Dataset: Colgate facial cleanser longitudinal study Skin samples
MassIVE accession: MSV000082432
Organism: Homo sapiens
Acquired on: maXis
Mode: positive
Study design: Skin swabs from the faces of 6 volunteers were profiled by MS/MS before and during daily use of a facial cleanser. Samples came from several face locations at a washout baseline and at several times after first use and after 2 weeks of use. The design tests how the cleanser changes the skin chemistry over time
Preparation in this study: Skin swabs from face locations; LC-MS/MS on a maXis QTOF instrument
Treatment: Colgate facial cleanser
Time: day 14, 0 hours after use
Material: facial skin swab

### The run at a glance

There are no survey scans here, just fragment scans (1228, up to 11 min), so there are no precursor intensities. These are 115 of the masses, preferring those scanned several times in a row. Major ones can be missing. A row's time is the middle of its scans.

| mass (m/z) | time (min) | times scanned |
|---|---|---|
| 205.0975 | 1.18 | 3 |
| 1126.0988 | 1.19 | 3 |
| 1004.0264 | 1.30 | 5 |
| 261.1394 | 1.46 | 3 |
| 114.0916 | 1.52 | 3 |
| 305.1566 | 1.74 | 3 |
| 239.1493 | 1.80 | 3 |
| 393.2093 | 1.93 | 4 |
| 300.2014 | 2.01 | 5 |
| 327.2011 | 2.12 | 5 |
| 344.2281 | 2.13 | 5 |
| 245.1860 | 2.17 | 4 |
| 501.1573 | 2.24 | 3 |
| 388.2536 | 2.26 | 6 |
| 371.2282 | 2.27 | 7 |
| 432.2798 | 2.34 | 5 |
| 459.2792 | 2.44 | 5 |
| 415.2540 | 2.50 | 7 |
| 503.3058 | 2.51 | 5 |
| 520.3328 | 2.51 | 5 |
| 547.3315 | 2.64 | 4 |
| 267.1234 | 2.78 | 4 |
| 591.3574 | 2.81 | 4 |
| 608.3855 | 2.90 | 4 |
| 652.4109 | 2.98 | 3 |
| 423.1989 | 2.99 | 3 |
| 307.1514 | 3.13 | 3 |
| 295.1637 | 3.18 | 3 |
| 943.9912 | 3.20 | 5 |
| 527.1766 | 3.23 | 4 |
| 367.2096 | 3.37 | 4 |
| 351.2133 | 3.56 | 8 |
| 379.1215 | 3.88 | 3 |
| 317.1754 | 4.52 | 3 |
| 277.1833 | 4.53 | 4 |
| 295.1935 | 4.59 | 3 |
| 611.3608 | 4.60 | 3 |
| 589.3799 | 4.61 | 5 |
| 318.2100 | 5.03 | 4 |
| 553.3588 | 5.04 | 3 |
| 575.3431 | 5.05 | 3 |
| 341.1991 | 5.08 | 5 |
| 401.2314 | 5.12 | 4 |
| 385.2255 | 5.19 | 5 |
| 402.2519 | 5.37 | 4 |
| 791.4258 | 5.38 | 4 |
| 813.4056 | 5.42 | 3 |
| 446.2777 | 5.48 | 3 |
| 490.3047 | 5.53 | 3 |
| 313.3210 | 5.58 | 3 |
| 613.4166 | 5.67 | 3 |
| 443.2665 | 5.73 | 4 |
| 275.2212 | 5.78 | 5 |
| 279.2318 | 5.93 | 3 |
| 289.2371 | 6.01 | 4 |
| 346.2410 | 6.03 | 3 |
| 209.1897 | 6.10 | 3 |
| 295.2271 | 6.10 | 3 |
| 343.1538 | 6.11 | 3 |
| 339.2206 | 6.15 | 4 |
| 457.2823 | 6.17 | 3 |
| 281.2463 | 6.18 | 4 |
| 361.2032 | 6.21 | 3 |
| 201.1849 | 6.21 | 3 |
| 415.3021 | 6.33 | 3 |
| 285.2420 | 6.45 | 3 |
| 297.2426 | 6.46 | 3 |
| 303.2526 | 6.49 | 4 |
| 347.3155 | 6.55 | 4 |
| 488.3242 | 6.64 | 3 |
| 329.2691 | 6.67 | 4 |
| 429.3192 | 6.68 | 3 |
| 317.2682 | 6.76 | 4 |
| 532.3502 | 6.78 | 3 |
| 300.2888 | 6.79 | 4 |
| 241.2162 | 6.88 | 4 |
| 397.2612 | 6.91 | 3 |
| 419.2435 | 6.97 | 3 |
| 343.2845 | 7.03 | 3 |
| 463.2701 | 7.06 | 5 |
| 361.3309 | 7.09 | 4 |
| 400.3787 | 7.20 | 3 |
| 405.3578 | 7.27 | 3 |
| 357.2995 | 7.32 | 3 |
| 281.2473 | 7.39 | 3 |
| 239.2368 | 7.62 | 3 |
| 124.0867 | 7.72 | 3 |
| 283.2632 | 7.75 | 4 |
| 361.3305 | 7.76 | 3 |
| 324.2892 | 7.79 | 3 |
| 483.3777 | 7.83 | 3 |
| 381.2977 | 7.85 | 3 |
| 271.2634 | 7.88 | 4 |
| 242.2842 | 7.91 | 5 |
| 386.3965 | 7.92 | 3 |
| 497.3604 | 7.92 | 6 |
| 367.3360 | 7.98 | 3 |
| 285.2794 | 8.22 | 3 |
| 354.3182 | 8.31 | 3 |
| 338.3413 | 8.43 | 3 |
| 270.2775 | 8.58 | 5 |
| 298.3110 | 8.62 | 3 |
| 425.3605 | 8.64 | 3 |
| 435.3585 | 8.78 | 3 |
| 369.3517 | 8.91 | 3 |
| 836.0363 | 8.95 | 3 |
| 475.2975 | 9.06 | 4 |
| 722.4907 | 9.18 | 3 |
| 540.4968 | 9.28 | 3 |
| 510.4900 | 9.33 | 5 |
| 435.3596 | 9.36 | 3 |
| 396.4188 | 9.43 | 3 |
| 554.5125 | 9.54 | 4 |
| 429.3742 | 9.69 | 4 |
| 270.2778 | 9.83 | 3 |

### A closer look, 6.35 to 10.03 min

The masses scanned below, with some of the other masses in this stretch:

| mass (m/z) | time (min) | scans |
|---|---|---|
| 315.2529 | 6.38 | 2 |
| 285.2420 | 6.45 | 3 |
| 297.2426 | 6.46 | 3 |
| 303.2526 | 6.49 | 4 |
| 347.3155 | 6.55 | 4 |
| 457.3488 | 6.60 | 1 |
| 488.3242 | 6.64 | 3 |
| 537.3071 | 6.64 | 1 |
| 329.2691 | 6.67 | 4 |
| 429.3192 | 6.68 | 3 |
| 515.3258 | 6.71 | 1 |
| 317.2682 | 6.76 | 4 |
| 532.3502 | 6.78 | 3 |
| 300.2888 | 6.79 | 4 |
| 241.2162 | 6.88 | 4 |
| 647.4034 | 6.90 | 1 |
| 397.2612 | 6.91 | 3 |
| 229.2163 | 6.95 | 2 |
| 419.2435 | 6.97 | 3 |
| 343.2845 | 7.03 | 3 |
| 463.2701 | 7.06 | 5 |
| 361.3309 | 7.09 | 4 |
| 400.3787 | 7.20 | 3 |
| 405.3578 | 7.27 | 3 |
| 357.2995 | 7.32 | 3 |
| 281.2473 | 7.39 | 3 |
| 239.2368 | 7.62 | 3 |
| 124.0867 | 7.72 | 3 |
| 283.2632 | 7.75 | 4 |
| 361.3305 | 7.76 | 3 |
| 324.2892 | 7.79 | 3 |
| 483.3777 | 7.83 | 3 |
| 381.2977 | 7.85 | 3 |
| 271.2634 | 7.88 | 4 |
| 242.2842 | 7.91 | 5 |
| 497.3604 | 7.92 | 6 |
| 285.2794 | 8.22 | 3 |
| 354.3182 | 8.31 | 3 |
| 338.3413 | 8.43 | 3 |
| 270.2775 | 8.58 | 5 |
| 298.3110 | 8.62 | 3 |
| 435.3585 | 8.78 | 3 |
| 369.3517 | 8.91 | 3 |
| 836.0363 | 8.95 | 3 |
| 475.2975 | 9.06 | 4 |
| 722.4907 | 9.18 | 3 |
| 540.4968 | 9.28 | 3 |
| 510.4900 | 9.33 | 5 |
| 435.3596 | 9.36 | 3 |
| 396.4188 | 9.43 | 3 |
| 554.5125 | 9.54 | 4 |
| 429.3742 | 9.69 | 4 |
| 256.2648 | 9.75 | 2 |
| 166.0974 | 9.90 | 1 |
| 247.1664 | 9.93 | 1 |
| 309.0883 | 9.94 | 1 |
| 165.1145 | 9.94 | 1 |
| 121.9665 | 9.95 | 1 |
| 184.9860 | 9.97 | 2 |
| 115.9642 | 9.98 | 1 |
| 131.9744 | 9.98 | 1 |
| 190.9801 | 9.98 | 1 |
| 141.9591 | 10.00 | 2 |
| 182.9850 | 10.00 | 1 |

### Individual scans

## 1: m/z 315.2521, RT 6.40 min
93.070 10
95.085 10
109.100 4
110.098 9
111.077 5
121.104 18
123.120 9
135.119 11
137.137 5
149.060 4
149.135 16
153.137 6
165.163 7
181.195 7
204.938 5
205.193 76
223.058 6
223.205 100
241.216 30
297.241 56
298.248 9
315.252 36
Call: Likely formula C18H34O4 ([M+H]+, ion C18H35O4+). Confidence 0.93.
Annotated peaks: 93.070: C7H9+; 95.085: C7H11+; 109.100: C8H13+; 165.163: C12H21+; 181.195: C13H25+; 205.193: C15H25+; 223.205: C15H27O+; 241.216: C15H29O2+; 297.241: C18H33O3+; 315.252: C18H35O4+ precursor

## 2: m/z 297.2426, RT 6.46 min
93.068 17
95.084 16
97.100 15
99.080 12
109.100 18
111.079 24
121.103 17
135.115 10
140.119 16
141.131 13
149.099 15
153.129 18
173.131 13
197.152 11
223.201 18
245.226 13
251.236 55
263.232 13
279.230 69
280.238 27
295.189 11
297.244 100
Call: Composition C18H33O3+; not identified further. Confidence 0.99.
Annotated peaks: 97.100: C7H13+; 99.080: C6H11O+; 109.100: C8H13+; 111.079: C7H11O+; 197.152: C12H21O2+; 251.236: C17H31O+; 279.230: C18H31O2+; 297.244: C18H33O3+ precursor

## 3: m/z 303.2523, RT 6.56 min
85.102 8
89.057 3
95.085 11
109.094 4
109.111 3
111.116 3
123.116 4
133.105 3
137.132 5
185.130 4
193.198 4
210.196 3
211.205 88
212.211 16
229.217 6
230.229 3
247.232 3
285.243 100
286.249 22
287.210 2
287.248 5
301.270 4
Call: [M+H]+ of C17H34O4. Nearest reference: MG 14:0; the fit is partial.
Annotated peaks: 95.085: C7H11+; 111.116: C8H15+; 123.116: C9H15+; 137.132: C10H17+; 211.205: C14H27O+; 229.217: C14H29O2+; 285.243: C17H33O3+

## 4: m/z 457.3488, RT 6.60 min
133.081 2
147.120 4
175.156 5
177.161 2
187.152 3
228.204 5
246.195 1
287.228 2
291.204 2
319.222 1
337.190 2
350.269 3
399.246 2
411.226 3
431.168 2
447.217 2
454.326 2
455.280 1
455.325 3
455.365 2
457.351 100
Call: Composition C24H50NaO6+; not identified further. This ion alone may not settle the call.

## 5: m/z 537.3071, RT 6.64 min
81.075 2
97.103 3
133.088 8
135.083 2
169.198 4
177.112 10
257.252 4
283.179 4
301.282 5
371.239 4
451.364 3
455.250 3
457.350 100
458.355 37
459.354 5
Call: Tentative composition C24H50NaO9S+. Confidence 0.68. Class: Organic sulfuric acids and derivatives.
Annotated peaks: 177.112: C8H17O4+; 457.350: C24H50NaO6+

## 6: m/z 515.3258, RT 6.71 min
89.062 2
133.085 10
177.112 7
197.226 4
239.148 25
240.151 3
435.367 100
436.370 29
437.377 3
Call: Tentatively CCCCCCCCCCCCCCOCCOCCOCCOCCOCCOS(=O)(=O)O or a related isomer (C24H50O9S, [M+H]+). Confidence 0.62. Class: Organic sulfuric acids and derivatives.
Annotated peaks: 133.085: C6H13O3+; 177.112: C8H17O4+; 239.148: C10H23O6+; 435.367: C24H51O6+

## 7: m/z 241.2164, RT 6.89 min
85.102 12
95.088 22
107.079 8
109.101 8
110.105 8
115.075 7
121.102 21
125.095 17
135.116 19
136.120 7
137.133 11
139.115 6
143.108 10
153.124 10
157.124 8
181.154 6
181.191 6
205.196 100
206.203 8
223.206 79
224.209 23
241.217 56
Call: Likely formula C15H28O2 ([M+H]+, ion C15H29O2+). Confidence 0.93.
Annotated peaks: 85.102: C6H13+; 109.101: C8H13+; 115.075: C6H11O2+; 121.102: C9H13+; 125.095: C8H13O+; 137.133: C10H17+; 205.196: C15H25+; 223.206: C15H27O+; 241.217: C15H29O2+ precursor

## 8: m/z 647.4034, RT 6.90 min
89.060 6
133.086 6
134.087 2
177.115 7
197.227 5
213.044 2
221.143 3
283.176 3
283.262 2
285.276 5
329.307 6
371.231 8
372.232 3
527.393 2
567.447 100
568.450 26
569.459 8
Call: Mass differences fit SO3 to 567.447. Small ions: 89.060 C4H9O2+.

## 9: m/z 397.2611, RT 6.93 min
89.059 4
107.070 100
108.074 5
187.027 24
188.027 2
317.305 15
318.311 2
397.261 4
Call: Tentatively 2-(2-pentadecoxyethoxy)ethyl hydrogen sulfate, CCCCCCCCCCCCCCCOCCOCCOS(=O)(=O)O or a related isomer (C19H40O6S, [M+H]+). Confidence 0.62.
Annotated peaks: 107.070: C4H11O3+; 187.027: C4H11O6S+; 317.305: C19H41O3+; 397.261: C19H41O6S+ precursor

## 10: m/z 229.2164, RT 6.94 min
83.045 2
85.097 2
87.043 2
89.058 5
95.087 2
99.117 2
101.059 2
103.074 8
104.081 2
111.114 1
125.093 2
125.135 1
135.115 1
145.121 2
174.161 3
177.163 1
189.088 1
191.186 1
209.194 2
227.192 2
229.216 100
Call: Likely formula C14H28O2 ([M+H]+, ion C14H29O2+). Confidence 0.91.
Annotated peaks: 87.043: C4H7O2+; 99.117: C7H15+; 101.059: C5H9O2+; 103.074: C5H11O2+; 145.121: C8H17O2+; 177.163: C13H21+; 229.216: C14H29O2+ precursor
Chance of each structure for C14H28O2 [M+H]+: Ethyl dodecanoate, CCCCCCCCCCCC(=O)OCC: 0.38; Dodecyl acetate, CCCCCCCCCCCCOC(C)=O: 0.15; Methyl tridecanoate, CCCCCCCCCCCCC(=O)OC: 0.06; Myristic acid, CCCCCCCCCCCCCC(=O)O: 0.05; none of these: 0.36

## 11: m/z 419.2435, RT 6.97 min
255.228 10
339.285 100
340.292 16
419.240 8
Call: Appears at about the same time as scan 9, and the two masses fit one molecule, C19H40O6S, as [M+H]+ there and [M+Na]+ here. That would make the ion C19H40NaO6S+.
Annotated peaks: 339.285: C19H40NaO3+; 419.240: C19H40NaO6S+ precursor
Chance of each structure for C19H40O6S [M+Na]+: 2-(2-pentadecoxyethoxy)ethyl hydrogen sulfate, CCCCCCCCCCCCCCCOCCOCCOS(=O)(=O)O: 0.20; 1,3-bis(2-ethylhexoxy)propan-2-yl hydrogen sulfate, CCCCC(CC)COCC(COCC(CC)CCCC)OS(=O)(=O)O: 0.07; [(2R)-3-hexadecoxy-2-hydroxypropyl] hydrogen sulfate, CCCCCCCCCCCCCCCCOCC(O)COS(=O)(=O)O: 0.06; 1,3-bis(6-methylheptoxy)propan-2-yl hydrogen sulfate, CC(C)CCCCCOCC(COCCCCCC(C)C)OS(=O)(=O)O: 0.05; none of these: 0.62

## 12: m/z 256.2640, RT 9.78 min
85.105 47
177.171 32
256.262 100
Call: Tentative composition C16H34NO+. This scan alone may not settle the call.

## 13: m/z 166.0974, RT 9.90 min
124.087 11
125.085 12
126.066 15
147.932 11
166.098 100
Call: Tentative composition C8H12N3O+. Confidence 0.60.
Annotated peaks: 124.087: C6H10N3+; 126.066: C5H8N3O+; 166.098: C8H12N3O+ precursor
Chance of each structure for C8H11N3O [M+H]+: 1-(4-cyclopropyl-5-methyl-1,2,4-triazol-3-yl)ethanone, CC(=O)c1nnc(C)n1C1CC1: 0.15; none of these: 0.85

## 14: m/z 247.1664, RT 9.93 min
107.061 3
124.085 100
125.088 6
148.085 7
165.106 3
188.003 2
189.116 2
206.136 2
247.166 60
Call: Tentative composition C12H19N6+. This scan alone may not settle the call. Some main peaks are unassigned, so the spectrum may be mixed.

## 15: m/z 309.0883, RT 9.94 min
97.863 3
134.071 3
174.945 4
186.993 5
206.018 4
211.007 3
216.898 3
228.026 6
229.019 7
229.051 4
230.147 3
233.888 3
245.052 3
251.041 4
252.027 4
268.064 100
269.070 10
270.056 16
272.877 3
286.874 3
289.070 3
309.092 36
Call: Tentative composition C17H14ClN4+. Confidence 0.69.
Annotated peaks: 268.064: C15H11ClN3+; 309.092: C17H14ClN4+ precursor

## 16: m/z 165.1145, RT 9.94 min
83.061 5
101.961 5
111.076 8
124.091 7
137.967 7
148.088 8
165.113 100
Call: Tentative composition C8H13N4+. This scan alone may not settle the call.

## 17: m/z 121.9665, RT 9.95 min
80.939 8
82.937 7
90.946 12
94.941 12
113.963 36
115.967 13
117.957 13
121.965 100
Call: Likely inorganic or metal-containing ion. This scan alone may not settle the call. Confidence 0.65.

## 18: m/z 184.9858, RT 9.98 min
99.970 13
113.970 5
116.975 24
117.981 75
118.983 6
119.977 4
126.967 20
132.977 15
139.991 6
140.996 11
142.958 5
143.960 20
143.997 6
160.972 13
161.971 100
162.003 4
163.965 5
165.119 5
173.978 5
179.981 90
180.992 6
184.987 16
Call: Likely inorganic or metal-containing ion. Confidence 0.80.

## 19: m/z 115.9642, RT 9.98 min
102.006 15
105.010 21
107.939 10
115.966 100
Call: Likely inorganic or metal-containing ion. This scan alone may not settle the call. Confidence 0.72.

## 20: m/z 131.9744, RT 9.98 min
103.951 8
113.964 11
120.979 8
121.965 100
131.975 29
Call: Likely inorganic or metal-containing ion. Confidence 0.80.

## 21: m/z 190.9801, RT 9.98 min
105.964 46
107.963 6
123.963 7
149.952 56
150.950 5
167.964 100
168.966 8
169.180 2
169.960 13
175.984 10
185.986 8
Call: Likely inorganic or metal-containing ion. Confidence 0.80.

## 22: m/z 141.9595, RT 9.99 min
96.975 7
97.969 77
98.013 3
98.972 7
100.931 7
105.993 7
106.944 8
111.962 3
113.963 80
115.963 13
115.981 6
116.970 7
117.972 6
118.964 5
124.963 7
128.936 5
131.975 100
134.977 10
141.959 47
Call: Likely inorganic or metal-containing ion. Confidence 0.80.

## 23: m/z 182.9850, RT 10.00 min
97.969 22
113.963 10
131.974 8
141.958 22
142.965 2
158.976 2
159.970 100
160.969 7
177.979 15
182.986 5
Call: Likely inorganic or metal-containing ion. Confidence 0.80.

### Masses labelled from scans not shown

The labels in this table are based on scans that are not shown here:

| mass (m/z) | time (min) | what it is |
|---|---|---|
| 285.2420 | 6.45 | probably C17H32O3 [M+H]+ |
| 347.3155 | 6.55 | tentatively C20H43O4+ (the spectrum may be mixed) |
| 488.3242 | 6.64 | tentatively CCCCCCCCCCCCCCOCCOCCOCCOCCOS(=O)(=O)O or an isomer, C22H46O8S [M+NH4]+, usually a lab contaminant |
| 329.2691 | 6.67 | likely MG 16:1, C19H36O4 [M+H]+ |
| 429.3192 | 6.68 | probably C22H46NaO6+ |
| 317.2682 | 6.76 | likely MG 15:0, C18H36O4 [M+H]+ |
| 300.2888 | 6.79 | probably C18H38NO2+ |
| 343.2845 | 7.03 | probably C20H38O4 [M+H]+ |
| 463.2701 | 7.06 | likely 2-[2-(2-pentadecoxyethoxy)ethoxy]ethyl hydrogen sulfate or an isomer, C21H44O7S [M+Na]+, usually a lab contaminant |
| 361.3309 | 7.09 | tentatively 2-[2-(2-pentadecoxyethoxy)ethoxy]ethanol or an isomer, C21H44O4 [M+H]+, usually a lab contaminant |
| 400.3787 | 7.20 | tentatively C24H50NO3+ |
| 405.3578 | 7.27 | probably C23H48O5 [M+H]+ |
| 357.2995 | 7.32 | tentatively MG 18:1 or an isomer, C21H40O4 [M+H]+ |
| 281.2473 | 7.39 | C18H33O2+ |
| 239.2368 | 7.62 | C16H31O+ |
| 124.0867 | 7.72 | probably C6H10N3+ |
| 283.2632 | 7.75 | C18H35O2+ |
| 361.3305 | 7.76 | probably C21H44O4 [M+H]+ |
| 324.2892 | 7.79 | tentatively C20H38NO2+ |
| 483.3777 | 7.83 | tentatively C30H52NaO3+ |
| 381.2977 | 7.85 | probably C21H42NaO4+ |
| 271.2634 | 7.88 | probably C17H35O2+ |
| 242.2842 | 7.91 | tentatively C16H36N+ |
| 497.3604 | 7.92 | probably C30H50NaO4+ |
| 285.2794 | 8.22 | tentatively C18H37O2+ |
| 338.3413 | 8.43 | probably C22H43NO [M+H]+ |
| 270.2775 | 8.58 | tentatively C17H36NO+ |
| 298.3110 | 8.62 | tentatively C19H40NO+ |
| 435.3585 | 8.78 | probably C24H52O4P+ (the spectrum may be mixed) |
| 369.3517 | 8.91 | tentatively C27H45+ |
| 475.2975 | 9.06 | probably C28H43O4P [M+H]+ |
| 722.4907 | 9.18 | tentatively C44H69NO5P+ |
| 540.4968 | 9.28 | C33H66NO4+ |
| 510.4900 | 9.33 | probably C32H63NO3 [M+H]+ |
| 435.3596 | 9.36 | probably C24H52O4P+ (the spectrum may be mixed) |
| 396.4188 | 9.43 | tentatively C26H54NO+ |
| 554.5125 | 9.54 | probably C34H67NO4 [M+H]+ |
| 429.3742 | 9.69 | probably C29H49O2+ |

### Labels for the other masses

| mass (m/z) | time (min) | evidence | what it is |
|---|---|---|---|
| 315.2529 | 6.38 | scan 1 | probably C18H34O4 [M+H]+ |
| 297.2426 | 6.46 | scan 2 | C18H33O3+ |
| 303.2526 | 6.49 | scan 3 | tentatively MG 14:0 or an isomer, C17H34O4 [M+H]+ |
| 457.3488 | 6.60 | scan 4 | probably C24H50NaO6+ |
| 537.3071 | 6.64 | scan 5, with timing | probably [M+Na]+ of the molecule that gives 515.3258 (tentatively CCCCCCCCCCCCCCOCCOCCOCCOCCOCCOS(=O)(=O)O or an isomer), usually a lab contaminant |
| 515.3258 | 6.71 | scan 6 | tentatively CCCCCCCCCCCCCCOCCOCCOCCOCCOCCOS(=O)(=O)O or an isomer, C24H50O9S [M+H]+, usually a lab contaminant |
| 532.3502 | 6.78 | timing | probably [M+NH4]+ of the molecule that gives 515.3258 (tentatively CCCCCCCCCCCCCCOCCOCCOCCOCCOCCOS(=O)(=O)O or an isomer), usually a lab contaminant |
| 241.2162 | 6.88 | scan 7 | probably C15H28O2 [M+H]+ |
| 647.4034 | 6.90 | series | likely a PEG-type polymer or detergent, in a series 44.026 Da apart in neutral mass |
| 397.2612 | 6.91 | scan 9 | tentatively 2-(2-pentadecoxyethoxy)ethyl hydrogen sulfate or an isomer, C19H40O6S [M+H]+, usually a lab contaminant |
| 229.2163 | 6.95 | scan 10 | probably C14H28O2 [M+H]+ |
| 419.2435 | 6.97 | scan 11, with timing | probably [M+Na]+ of the molecule that gives 397.2612 (C19H40O6S), usually a lab contaminant |
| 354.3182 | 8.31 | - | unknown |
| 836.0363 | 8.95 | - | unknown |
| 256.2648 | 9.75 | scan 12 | tentatively C16H34NO+ |
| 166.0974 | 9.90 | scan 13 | tentatively C8H12N3O+ |
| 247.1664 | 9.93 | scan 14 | tentatively C12H19N6+ (the spectrum may be mixed) |
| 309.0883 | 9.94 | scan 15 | tentatively C17H14ClN4+ |
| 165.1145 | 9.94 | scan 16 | tentatively C8H13N4+ |
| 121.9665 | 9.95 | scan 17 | probably an inorganic or metal-containing ion |
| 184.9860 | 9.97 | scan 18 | probably an inorganic or metal-containing ion |
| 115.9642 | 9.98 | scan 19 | probably an inorganic or metal-containing ion |
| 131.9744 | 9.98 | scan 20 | probably an inorganic or metal-containing ion |
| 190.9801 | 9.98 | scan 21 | probably an inorganic or metal-containing ion |
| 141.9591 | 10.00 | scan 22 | probably an inorganic or metal-containing ion |
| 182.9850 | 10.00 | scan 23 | probably an inorganic or metal-containing ion |

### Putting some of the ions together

- At 6.71 min, 3 masses probably come from one molecule, tentatively CCCCCCCCCCCCCCOCCOCCOCCOCCOCCOS(=O)(=O)O or an isomer (C24H50O9S), usually a lab contaminant: 515.3258 [M+H]+, 537.3071 [M+Na]+ and 532.3502 [M+NH4]+.
- At 6.91 min, 2 masses probably come from one molecule, tentatively 2-(2-pentadecoxyethoxy)ethyl hydrogen sulfate or an isomer (C19H40O6S), usually a lab contaminant: 397.2612 [M+H]+ and 419.2435 [M+Na]+.